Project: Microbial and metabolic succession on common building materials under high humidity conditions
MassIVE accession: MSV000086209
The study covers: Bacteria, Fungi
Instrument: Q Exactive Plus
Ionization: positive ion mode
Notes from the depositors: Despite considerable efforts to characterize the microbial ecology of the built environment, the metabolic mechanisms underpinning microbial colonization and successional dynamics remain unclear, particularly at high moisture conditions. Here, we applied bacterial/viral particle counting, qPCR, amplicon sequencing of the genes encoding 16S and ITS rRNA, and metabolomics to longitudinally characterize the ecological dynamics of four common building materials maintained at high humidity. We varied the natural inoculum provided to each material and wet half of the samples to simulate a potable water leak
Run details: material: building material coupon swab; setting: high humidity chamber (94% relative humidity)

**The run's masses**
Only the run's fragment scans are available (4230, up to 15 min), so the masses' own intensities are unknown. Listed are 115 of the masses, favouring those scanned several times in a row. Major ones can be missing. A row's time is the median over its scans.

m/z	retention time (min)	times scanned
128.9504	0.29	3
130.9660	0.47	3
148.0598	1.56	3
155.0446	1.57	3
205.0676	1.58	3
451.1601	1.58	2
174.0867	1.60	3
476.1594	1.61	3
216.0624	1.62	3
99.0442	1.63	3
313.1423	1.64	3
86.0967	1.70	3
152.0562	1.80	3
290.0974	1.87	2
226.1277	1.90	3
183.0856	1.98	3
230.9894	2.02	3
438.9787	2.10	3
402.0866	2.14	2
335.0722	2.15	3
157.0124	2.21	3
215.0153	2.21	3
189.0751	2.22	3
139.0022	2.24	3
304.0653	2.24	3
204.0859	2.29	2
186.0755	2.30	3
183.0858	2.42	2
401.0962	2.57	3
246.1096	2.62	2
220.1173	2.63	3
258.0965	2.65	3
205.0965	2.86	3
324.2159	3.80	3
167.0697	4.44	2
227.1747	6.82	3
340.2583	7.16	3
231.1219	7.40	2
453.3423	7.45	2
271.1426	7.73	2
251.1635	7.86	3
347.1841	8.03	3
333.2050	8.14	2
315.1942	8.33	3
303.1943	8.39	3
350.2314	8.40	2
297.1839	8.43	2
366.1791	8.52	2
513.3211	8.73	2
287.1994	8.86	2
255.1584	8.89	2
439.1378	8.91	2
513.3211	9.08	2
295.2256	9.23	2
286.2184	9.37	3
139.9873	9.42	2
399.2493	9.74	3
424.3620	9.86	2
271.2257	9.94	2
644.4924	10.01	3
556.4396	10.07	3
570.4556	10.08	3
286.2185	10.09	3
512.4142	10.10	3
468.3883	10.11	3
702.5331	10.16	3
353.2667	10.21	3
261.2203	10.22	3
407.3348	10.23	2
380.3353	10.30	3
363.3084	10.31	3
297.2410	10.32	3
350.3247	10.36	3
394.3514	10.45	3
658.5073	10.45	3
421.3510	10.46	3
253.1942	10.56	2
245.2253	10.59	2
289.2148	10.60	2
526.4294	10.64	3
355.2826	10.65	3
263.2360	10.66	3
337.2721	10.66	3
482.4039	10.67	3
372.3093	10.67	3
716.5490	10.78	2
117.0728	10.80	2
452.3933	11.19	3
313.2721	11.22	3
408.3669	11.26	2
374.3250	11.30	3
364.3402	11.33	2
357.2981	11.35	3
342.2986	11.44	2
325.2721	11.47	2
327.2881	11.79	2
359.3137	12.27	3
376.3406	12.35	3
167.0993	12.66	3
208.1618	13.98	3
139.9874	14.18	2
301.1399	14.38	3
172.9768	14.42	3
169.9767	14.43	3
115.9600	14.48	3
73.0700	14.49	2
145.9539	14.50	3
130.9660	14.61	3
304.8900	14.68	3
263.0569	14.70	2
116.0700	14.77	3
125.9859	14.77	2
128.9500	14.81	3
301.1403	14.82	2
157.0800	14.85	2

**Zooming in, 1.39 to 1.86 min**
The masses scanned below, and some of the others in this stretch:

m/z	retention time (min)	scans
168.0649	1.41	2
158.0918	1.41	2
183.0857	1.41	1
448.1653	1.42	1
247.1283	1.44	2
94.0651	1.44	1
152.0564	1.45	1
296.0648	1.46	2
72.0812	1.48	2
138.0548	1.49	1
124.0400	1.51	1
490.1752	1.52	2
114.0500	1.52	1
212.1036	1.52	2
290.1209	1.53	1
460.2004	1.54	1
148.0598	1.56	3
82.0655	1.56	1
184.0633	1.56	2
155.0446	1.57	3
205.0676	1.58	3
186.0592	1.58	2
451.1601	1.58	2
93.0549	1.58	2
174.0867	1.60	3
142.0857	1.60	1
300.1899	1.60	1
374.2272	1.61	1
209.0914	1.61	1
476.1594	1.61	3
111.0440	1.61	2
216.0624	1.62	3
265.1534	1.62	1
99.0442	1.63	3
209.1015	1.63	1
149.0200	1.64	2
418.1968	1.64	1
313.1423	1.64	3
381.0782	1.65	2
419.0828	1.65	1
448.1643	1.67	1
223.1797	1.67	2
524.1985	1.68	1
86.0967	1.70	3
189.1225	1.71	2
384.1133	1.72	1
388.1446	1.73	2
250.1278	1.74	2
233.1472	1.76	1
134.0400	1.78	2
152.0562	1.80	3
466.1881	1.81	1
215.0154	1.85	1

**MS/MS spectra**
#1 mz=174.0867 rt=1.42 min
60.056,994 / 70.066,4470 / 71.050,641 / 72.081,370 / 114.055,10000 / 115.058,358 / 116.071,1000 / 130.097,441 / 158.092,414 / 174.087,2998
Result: [M+H]+ of C6H11N3O3; best candidate, uncertain: 2-oxoarginine, N=C(N)NCCCC(=O)C(=O)O. (p = 0.53).
Ranked candidates for C6H11N3O3 [M+H]+:
2-oxoarginine, N=C(N)NCCCC(=O)C(=O)O (53%)
something else (47%)
Fragment ions:
174.087: precursor
130.097: C5H12N3O+ (loss of CO2)
116.071: C5H10NO2+ (loss of CH2N2O)
114.055: C5H8NO2+ (loss of CH4N2O)
71.050: C4H7O+ (loss of C2H5N3O2)
70.066: C4H8N+ (loss of C2H4N2O3)

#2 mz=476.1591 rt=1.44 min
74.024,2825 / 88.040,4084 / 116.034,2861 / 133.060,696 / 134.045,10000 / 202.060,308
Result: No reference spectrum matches. Formula: undetermined. Low-mass fragments fit 116.034 C4H6NO3+, 88.040 C3H6NO2+, 74.024 C2H4NO2+.

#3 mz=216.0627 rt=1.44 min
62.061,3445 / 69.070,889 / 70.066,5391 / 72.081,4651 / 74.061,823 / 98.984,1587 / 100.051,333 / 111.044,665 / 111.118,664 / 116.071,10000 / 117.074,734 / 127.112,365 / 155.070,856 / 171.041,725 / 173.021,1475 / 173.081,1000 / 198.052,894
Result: [M+H]+ of C5H14NO6P, probably glycerol-3-phosphoethanolamine, NCCOP(=O)(O)OCC(O)CO. This scan alone may not settle the call. (p = 0.73).
Ranked candidates for C5H14NO6P [M+H]+:
glycerol-3-phosphoethanolamine, NCCOP(=O)(O)OCC(O)CO (73%)
something else (27%)
Fragment ions:
198.052: C5H13NO5P+ (loss of H2O)
173.021: C3H10O6P+ (loss of C2H5N)
171.041: C4H12O5P+ (loss of CH3NO)
116.071: C5H10NO2+
98.984: H4O4P+ (loss of C5H11NO2)
74.061: C3H8NO+ (loss of C2H7O5P)
72.081: C4H10N+ (loss of CH5O6P)
70.066: C4H8N+
69.070: C5H9+
62.061: C2H8NO+ (loss of C3H7O5P)

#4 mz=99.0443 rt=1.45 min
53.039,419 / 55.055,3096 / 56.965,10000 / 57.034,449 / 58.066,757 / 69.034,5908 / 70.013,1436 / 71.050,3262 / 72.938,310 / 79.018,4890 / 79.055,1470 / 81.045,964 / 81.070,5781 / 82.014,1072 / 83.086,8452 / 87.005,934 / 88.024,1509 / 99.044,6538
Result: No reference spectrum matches. Formula: undetermined. Precursor loses CO to 71.050, CH2O to 69.034, CO2 to 55.055. Low-mass fragments fit 71.050 C4H7O+, 69.034 C4H5O+.

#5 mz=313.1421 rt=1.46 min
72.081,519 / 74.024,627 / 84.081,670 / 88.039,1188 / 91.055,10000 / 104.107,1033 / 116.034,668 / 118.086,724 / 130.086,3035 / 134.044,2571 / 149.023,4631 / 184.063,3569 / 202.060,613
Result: [M+H]+ of C19H20O4; a weak lead is Benzyl butyl phthalate, CCCCOC(=O)c1ccccc1C(=O)OCc1ccccc1 or something close to it. This scan alone may not settle the call. (p = 0.66).
Fragment ions:
149.023: C8H5O3+ (loss of C11H16O)
91.055: C7H7+

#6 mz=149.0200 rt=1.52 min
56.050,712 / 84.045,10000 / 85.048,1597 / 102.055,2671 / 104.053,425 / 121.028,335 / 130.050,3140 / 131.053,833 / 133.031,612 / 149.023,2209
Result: Best ion formula, uncertain: C6H6NaO3+. Another ion of the same compound would help confirm this. Some main peaks are unassigned, so the spectrum may be mixed.

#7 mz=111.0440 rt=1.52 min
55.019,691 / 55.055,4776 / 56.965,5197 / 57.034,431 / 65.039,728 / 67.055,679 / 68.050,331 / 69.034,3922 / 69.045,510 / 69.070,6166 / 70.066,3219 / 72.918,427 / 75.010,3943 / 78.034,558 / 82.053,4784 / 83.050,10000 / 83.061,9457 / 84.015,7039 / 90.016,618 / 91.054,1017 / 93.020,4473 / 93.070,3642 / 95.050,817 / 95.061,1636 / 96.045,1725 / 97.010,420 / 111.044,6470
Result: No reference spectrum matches. Formula: undetermined. Precursor loses CO to 83.050, C2H2O to 69.034. Low-mass fragments fit 95.050 C6H7O+, 83.050 C5H7O+, 69.045 C3H5N2+, 69.034 C4H5O+, 67.055 C5H7+, 65.039 C5H5+.

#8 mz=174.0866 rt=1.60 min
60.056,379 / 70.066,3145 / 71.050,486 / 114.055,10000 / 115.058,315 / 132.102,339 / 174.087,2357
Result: [M+H]+ of C6H11N3O3; best candidate, uncertain: 2-oxoarginine, N=C(N)NCCCC(=O)C(=O)O. (p = 0.70).
Ranked candidates for C6H11N3O3 [M+H]+:
2-oxoarginine, N=C(N)NCCCC(=O)C(=O)O (70%)
something else (30%)
Fragment ions:
174.087: precursor
114.055: C5H8NO2+ (loss of CH4N2O)
71.050: C4H7O+ (loss of C2H5N3O2)
70.066: C4H8N+ (loss of C2H4N2O3)

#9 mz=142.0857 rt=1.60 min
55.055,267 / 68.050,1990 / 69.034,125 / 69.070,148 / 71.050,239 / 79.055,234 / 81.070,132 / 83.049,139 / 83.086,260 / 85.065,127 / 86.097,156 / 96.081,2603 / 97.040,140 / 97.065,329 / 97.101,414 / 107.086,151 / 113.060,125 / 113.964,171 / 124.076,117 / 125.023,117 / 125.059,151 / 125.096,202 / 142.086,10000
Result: Ion formula C7H12NO2+; adduct and structure open. (p = 1.00).
Fragment ions:
142.086: precursor
125.059: C7H9O2+ (loss of NH3)
124.076: C7H10NO+ (loss of H2O)
113.060: C6H9O2+ (loss of CH3N)
97.065: C6H9O+ (loss of CH3NO)
96.081: C6H10N+ (loss of CH2O2)
86.097: C5H12N+ (loss of C2O2)
85.065: C5H9O+ (loss of C2H3NO)
83.086: C6H11+ (loss of CHNO2)
83.049: C5H7O+ (loss of C2H5NO)
81.070: C6H9+ (loss of CH3NO2)
79.055: C6H7+ (loss of CH5NO2)
71.050: C4H7O+ (loss of C3H5NO)
69.070: C5H9+ (loss of C2H3NO2)
69.034: C4H5O+ (loss of C3H7NO)
68.050: C4H6N+ (loss of C3H6O2)
55.055: C4H7+ (loss of C3H5NO2)

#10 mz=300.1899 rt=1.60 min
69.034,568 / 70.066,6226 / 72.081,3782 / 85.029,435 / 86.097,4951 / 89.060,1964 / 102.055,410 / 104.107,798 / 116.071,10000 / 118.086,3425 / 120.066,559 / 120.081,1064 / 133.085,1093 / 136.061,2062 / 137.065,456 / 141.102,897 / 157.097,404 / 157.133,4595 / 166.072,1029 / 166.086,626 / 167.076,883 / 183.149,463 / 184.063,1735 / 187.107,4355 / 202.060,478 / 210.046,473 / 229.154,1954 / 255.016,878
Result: Likely formula C14H25N3O4 ([M+H]+, ion C14H26N3O4+). (p = 0.92).
Ranked candidates for C14H25N3O4 [M+H]+:
Leu-Ala-Pro, CC(C)CC(N)C(=O)NC(C)C(=O)N1CCCC1C(=O)O (7%)
Ile-Ala-Pro, CCC(C)C(N)C(=O)NC(C)C(=O)N1CCCC1C(=O)O (5%)
something else (88%)
Fragment ions:
229.154: C11H21N2O3+ (loss of C3H5NO)
187.107: C8H15N2O3+ (loss of C6H11NO)
183.149: C10H19N2O+ (loss of C4H7NO3)
166.086: C9H12NO2+ (loss of C5H14N2O2)
157.133: C8H17N2O+ (loss of C6H9NO3)
157.097: C7H13N2O2+ (loss of C7H13NO2)
141.102: C7H13N2O+ (loss of C7H13NO3)
120.081: C8H10N+ (loss of C6H16N2O4)
120.066: C4H10NO3+ (loss of C10H16N2O)
118.086: C5H12NO2+ (loss of C9H14N2O2)
116.071: C5H10NO2+ (loss of C9H16N2O2)
104.107: C5H14NO+ (loss of C9H12N2O3)
102.055: C4H8NO2+ (loss of C10H18N2O2)
86.097: C5H12N+
85.029: C4H5O2+
72.081: C4H10N+
70.066: C4H8N+
69.034: C4H5O+

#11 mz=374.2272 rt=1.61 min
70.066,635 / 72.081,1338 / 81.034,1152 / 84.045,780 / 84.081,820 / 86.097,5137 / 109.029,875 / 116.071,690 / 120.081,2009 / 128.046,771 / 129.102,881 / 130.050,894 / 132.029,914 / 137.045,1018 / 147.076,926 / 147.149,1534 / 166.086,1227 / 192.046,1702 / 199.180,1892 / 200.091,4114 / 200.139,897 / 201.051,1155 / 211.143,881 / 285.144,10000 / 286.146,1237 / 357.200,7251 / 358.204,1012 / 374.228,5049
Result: Likely formula C17H31N3O6 ([M+H]+, ion C17H32N3O6+). (p = 0.77).
Ranked candidates for C17H31N3O6 [M+H]+:
Leu-Leu-Glu, CC(C)CC(N)C(=O)NC(CC(C)C)C(=O)NC(CCC(=O)O)C(=O)O (32%)
Ile-Ile-Glu, CCC(C)C(N)C(=O)NC(C(=O)NC(CCC(=O)O)C(=O)O)C(C)CC (5%)
Leu-Ile-Glu, CCC(C)C(NC(=O)C(N)CC(C)C)C(=O)NC(CCC(=O)O)C(=O)O (4%)
something else (59%)
Fragment ions:
374.228: precursor
357.200: C17H29N2O6+ (loss of NH3)
285.144: C13H21N2O5+ (loss of C4H11NO)
211.143: C11H19N2O2+ (loss of C6H13NO4)
200.139: C9H18N3O2+ (loss of C8H14O4)
200.091: C9H14NO4+ (loss of C8H18N2O2)
199.180: C11H23N2O+ (loss of C6H9NO5)
166.086: C9H12NO2+
147.149: C7H19N2O+
147.076: C5H11N2O3+
137.045: C4H9O5+
132.029: C4H6NO4+
130.050: C5H8NO3+
129.102: C6H13N2O+
128.046: C4H6N3O2+
120.081: C8H10N+
116.071: C5H10NO2+
109.029: C6H5O2+
86.097: C5H12N+
84.081: C5H10N+
84.045: C4H6NO+
81.034: C5H5O+
72.081: C4H10N+
70.066: C4H8N+

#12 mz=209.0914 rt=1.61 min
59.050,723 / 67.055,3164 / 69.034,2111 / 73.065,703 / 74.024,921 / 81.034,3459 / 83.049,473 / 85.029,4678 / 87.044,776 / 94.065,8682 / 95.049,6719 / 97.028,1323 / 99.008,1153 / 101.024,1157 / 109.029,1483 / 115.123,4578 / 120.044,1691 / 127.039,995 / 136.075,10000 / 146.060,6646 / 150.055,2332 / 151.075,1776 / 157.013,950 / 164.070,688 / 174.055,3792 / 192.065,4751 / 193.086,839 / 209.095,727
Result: Best structure, with high confidence: Kynurenine, Nc1ccccc1C(=O)CC(N)C(=O)O (C10H12N2O3, [M+H]+). (p = 1.00).
Ranked candidates for C10H12N2O3 [M+H]+:
Kynurenine, Nc1ccccc1C(=O)CC(N)C(=O)O (100%)
something else (0%)
Fragment ions:
192.065: C10H10NO3+ (loss of NH3)
174.055: C10H8NO2+ (loss of H2O + NH3)
164.070: C9H10NO2+ (loss of CH3NO)
151.075: C9H11O2+ (loss of CH2N2O)
150.055: C8H8NO2+ (loss of C2H5NO)
146.060: C9H8NO+ (loss of CH5NO2)
136.075: C8H10NO+ (piece *CC(=O)c1ccccc1N)
127.039: C6H7O3+ (loss of C4H6N2)
120.044: C7H6NO+ (piece *C(=O)c1ccccc1N)
109.029: C6H5O2+ (loss of C4H8N2O)
101.024: C4H5O3+ (loss of C6H8N2)
99.008: C4H3O3+ (loss of C6H10N2)
97.028: C5H5O2+ (loss of C5H8N2O)
95.049: C6H7O+ (loss of C4H6N2O2)
94.065: C6H8N+ (piece *c1ccccc1N)
87.044: C4H7O2+ (loss of C6H6N2O)
85.029: C4H5O2+ (loss of C6H8N2O)
83.049: C5H7O+ (loss of C5H6N2O2)
81.034: C5H5O+ (loss of C5H8N2O2)
74.024: C2H4NO2+ (loss of C8H9NO)
73.065: C4H9O+ (loss of C6H4N2O2)
69.034: C4H5O+ (loss of C6H8N2O2)
67.055: C5H7+ (loss of C5H6N2O3)
59.050: C3H7O+ (loss of C7H6N2O2)

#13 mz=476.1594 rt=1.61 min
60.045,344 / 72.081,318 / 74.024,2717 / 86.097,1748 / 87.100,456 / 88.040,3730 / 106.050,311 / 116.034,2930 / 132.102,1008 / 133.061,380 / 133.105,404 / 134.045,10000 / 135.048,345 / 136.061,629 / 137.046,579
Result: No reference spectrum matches. Formula: undetermined. Low-mass fragments fit 137.046 C5H5N4O+, 136.061 C5H6N5+, 132.102 C6H14NO2+, 116.034 C4H6NO3+, 88.040 C3H6NO2+, 86.097 C5H12N+, 74.024 C2H4NO2+. Possible markers: 86.097 (leucine or isoleucine immonium).

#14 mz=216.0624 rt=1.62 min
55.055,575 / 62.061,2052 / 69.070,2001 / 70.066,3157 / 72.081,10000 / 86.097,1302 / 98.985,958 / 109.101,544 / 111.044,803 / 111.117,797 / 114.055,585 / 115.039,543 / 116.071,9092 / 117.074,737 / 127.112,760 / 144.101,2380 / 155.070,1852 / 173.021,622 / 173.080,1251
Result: [M+H]+ of C5H14NO6P, probably glycerol-3-phosphoethanolamine, NCCOP(=O)(O)OCC(O)CO. (p = 0.83).
Ranked candidates for C5H14NO6P [M+H]+:
glycerol-3-phosphoethanolamine, NCCOP(=O)(O)OCC(O)CO (83%)
something else (17%)
Fragment ions:
173.021: C3H10O6P+ (loss of C2H5N)
116.071: C5H10NO2+
115.039: C5H7O3+
114.055: C5H8NO2+
98.985: H4O4P+ (loss of C5H11NO2)
86.097: C5H12N+ (loss of H3O6P)
72.081: C4H10N+ (loss of CH5O6P)
70.066: C4H8N+
69.070: C5H9+
62.061: C2H8NO+ (loss of C3H7O5P)
55.055: C4H7+

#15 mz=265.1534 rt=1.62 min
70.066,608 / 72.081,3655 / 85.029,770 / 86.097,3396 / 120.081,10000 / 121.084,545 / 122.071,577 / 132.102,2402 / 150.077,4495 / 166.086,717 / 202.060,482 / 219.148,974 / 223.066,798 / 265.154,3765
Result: Likely formula C14H20N2O3 ([M+H]+, ion C14H21N2O3+). This scan alone may not settle the call. (p = 0.74).
Ranked candidates for C14H20N2O3 [M+H]+:
CC(C)C(NC(=O)CNCc1ccccc1)C(=O)O (18%)
something else (82%)
Fragment ions:
265.154: precursor
219.148: C13H19N2O+ (loss of CH2O2)
166.086: C9H12NO2+ (loss of C5H9NO)
132.102: C6H14NO2+ (loss of C8H7NO)
120.081: C8H10N+ (loss of C6H11NO3)
86.097: C5H12N+ (loss of C9H9NO3)
85.029: C4H5O2+ (loss of C10H16N2O)
72.081: C4H10N+ (loss of C10H11NO3)
70.066: C4H8N+ (loss of C10H13NO3)

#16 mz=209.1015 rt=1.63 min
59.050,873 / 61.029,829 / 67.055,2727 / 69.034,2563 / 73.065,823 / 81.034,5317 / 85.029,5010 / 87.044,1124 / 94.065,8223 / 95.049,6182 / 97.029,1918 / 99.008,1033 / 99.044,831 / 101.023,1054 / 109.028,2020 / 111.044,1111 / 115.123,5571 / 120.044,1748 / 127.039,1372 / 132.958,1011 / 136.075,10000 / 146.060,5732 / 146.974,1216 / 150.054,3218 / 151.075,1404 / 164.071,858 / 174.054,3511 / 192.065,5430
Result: Best ion formula, uncertain: C8H17O6+. Some main peaks are unassigned, so the spectrum may be mixed.

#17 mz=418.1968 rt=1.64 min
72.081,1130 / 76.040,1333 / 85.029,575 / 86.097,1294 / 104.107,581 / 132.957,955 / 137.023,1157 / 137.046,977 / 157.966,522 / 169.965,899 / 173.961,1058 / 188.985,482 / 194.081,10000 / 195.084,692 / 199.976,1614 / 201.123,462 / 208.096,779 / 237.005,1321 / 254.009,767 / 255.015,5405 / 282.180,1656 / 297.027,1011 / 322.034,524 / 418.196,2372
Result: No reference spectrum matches. Formula: undetermined. Low-mass fragments fit 137.046 C5H5N4O+, 104.107 C5H14NO+, 86.097 C5H12N+, 85.029 C4H5O2+, 76.040 C2H6NO2+, 72.081 C4H10N+.

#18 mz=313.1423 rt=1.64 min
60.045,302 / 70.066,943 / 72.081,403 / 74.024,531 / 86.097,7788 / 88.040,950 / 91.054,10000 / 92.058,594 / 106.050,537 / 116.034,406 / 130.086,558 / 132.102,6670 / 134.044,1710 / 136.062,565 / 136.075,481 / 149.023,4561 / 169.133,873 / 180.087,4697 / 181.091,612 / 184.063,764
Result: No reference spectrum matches. Formula: undetermined. Low-mass fragments fit 169.133 C9H17N2O+, 136.062 C5H6N5+, 132.102 C6H14NO2+, 130.086 C6H12NO2+, 106.050 C3H8NO3+, 91.054 C7H7+, 88.040 C3H6NO2+, 86.097 C5H12N+, 74.024 C2H4NO2+, 70.066 C4H8N+. Possible markers: 91.054 (benzyl or tropylium), 86.097 (leucine or isoleucine immonium).

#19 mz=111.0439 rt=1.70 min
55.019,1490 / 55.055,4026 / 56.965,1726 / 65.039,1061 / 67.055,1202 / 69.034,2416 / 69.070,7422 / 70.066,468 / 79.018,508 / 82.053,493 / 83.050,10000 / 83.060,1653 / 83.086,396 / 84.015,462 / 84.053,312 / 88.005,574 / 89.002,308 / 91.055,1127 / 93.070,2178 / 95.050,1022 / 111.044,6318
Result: Likely formula C6H6O2 ([M+H]+, ion C6H7O2+). (p = 0.79).
Ranked candidates for C6H6O2 [M+H]+:
Hydroquinone, Oc1ccc(O)cc1 (3%)
Resorcinol, Oc1cccc(O)c1 (3%)
Catechol, Oc1ccccc1O (3%)
methyl (E)-pent-2-en-4-ynoate, C#CC=CC(=O)OC (3%)
something else (88%)
Fragment ions:
111.044: precursor
83.050: C5H7O+ (loss of CO)
79.018: C5H3O+ (loss of CH4O)
69.034: C4H5O+ (loss of C2H2O)
67.055: C5H7+ (loss of CO2)
65.039: C5H5+ (loss of CH2O2)
55.055: C4H7+ (loss of C2O2)
55.019: C3H3O+ (loss of C3H4O)

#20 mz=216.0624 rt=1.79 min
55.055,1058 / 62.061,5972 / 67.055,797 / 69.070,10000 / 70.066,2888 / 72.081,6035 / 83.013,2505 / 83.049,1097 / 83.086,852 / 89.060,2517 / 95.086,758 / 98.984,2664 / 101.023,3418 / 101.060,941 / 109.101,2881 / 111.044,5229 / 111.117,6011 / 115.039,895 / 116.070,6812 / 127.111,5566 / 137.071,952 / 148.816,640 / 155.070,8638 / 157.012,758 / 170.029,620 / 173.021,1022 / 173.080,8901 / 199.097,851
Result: [M+H]+ of C5H14NO6P; best candidate, uncertain: glycerol-3-phosphoethanolamine, NCCOP(=O)(O)OCC(O)CO. (p = 0.68).
Ranked candidates for C5H14NO6P [M+H]+:
glycerol-3-phosphoethanolamine, NCCOP(=O)(O)OCC(O)CO (68%)
something else (32%)
Fragment ions:
173.021: C3H10O6P+ (loss of C2H5N)
116.070: C5H10NO2+
115.039: C5H7O3+
101.060: C5H9O2+
101.023: C4H5O3+
98.984: H4O4P+ (loss of C5H11NO2)
89.060: C4H9O2+ (loss of CH6NO4P)
83.049: C5H7O+
83.013: C4H3O2+
72.081: C4H10N+ (loss of CH5O6P)
70.066: C4H8N+
69.070: C5H9+
67.055: C5H7+
62.061: C2H8NO+ (loss of C3H7O5P)
55.055: C4H7+

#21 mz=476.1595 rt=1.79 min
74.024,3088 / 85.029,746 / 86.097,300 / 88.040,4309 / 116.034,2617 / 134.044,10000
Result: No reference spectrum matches. Formula: undetermined. Low-mass fragments fit 116.034 C4H6NO3+, 88.040 C3H6NO2+, 85.029 C4H5O2+, 74.024 C2H4NO2+.

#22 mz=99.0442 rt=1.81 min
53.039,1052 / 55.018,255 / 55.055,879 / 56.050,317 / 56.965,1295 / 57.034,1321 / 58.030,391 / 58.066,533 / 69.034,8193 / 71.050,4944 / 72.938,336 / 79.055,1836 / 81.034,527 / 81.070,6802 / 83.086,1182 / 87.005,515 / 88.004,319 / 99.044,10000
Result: Best ion formula, uncertain: C5H7O2+. Possibly formed in the source. (p = 0.62).
Fragment ions:
99.044: precursor
81.034: C5H5O+ (loss of H2O)
71.050: C4H7O+ (loss of CO)
69.034: C4H5O+ (loss of CH2O)
57.034: C3H5O+ (loss of C2H2O)
55.055: C4H7+ (loss of CO2)
53.039: C4H5+ (loss of CH2O2)

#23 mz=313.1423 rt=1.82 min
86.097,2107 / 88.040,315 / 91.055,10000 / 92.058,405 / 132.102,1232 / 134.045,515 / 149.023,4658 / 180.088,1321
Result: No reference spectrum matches. Formula: undetermined. Low-mass fragments fit 132.102 C6H14NO2+, 91.055 C7H7+, 86.097 C5H12N+. Possible markers: 91.055 (benzyl or tropylium), 86.097 (leucine or isoleucine immonium).

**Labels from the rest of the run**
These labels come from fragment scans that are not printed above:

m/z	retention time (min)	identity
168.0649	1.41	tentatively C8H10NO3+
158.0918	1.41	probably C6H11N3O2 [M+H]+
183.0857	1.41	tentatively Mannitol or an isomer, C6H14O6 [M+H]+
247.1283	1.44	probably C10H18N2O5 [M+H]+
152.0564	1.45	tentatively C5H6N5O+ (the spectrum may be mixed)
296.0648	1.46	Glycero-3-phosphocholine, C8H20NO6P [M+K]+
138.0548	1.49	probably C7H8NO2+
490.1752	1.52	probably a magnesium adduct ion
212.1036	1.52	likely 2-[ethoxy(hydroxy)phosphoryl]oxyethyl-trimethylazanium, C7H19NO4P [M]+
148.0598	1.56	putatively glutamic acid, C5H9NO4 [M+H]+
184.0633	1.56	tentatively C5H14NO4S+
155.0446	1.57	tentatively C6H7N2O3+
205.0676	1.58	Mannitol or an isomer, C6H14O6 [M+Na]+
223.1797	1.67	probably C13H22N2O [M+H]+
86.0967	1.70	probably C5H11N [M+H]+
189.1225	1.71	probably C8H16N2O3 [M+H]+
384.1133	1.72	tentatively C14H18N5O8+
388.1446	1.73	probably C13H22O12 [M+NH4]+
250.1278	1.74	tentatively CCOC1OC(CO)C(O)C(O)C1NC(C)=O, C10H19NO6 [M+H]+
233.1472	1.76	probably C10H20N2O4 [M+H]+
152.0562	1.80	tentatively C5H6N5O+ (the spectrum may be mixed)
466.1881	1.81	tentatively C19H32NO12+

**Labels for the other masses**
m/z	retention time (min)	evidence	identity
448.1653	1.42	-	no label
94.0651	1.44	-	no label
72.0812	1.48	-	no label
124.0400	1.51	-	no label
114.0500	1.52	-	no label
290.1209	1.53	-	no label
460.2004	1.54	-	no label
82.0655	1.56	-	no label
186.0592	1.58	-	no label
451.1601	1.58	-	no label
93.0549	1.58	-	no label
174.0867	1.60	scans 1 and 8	tentatively 2-oxoarginine, C6H11N3O3 [M+H]+
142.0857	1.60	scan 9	C7H12NO2+
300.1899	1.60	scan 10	probably C14H25N3O4 [M+H]+
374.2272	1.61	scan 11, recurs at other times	probably C17H31N3O6 [M+H]+ (perhaps background, or a peak's tail)
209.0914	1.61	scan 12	Kynurenine, C10H12N2O3 [M+H]+
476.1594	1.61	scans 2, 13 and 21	no label
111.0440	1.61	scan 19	probably C6H6O2 [M+H]+
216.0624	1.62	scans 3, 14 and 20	likely glycerol-3-phosphoethanolamine, C5H14NO6P [M+H]+
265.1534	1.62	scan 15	probably C14H20N2O3 [M+H]+
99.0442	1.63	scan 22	tentatively C5H7O2+
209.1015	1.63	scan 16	tentatively C8H17O6+ (the spectrum may be mixed)
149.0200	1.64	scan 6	tentatively C6H6NaO3+ (the spectrum may be mixed)
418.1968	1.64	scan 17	no label
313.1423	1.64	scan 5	tentatively Benzyl butyl phthalate or an isomer, C19H20O4 [M+H]+, usually a lab contaminant
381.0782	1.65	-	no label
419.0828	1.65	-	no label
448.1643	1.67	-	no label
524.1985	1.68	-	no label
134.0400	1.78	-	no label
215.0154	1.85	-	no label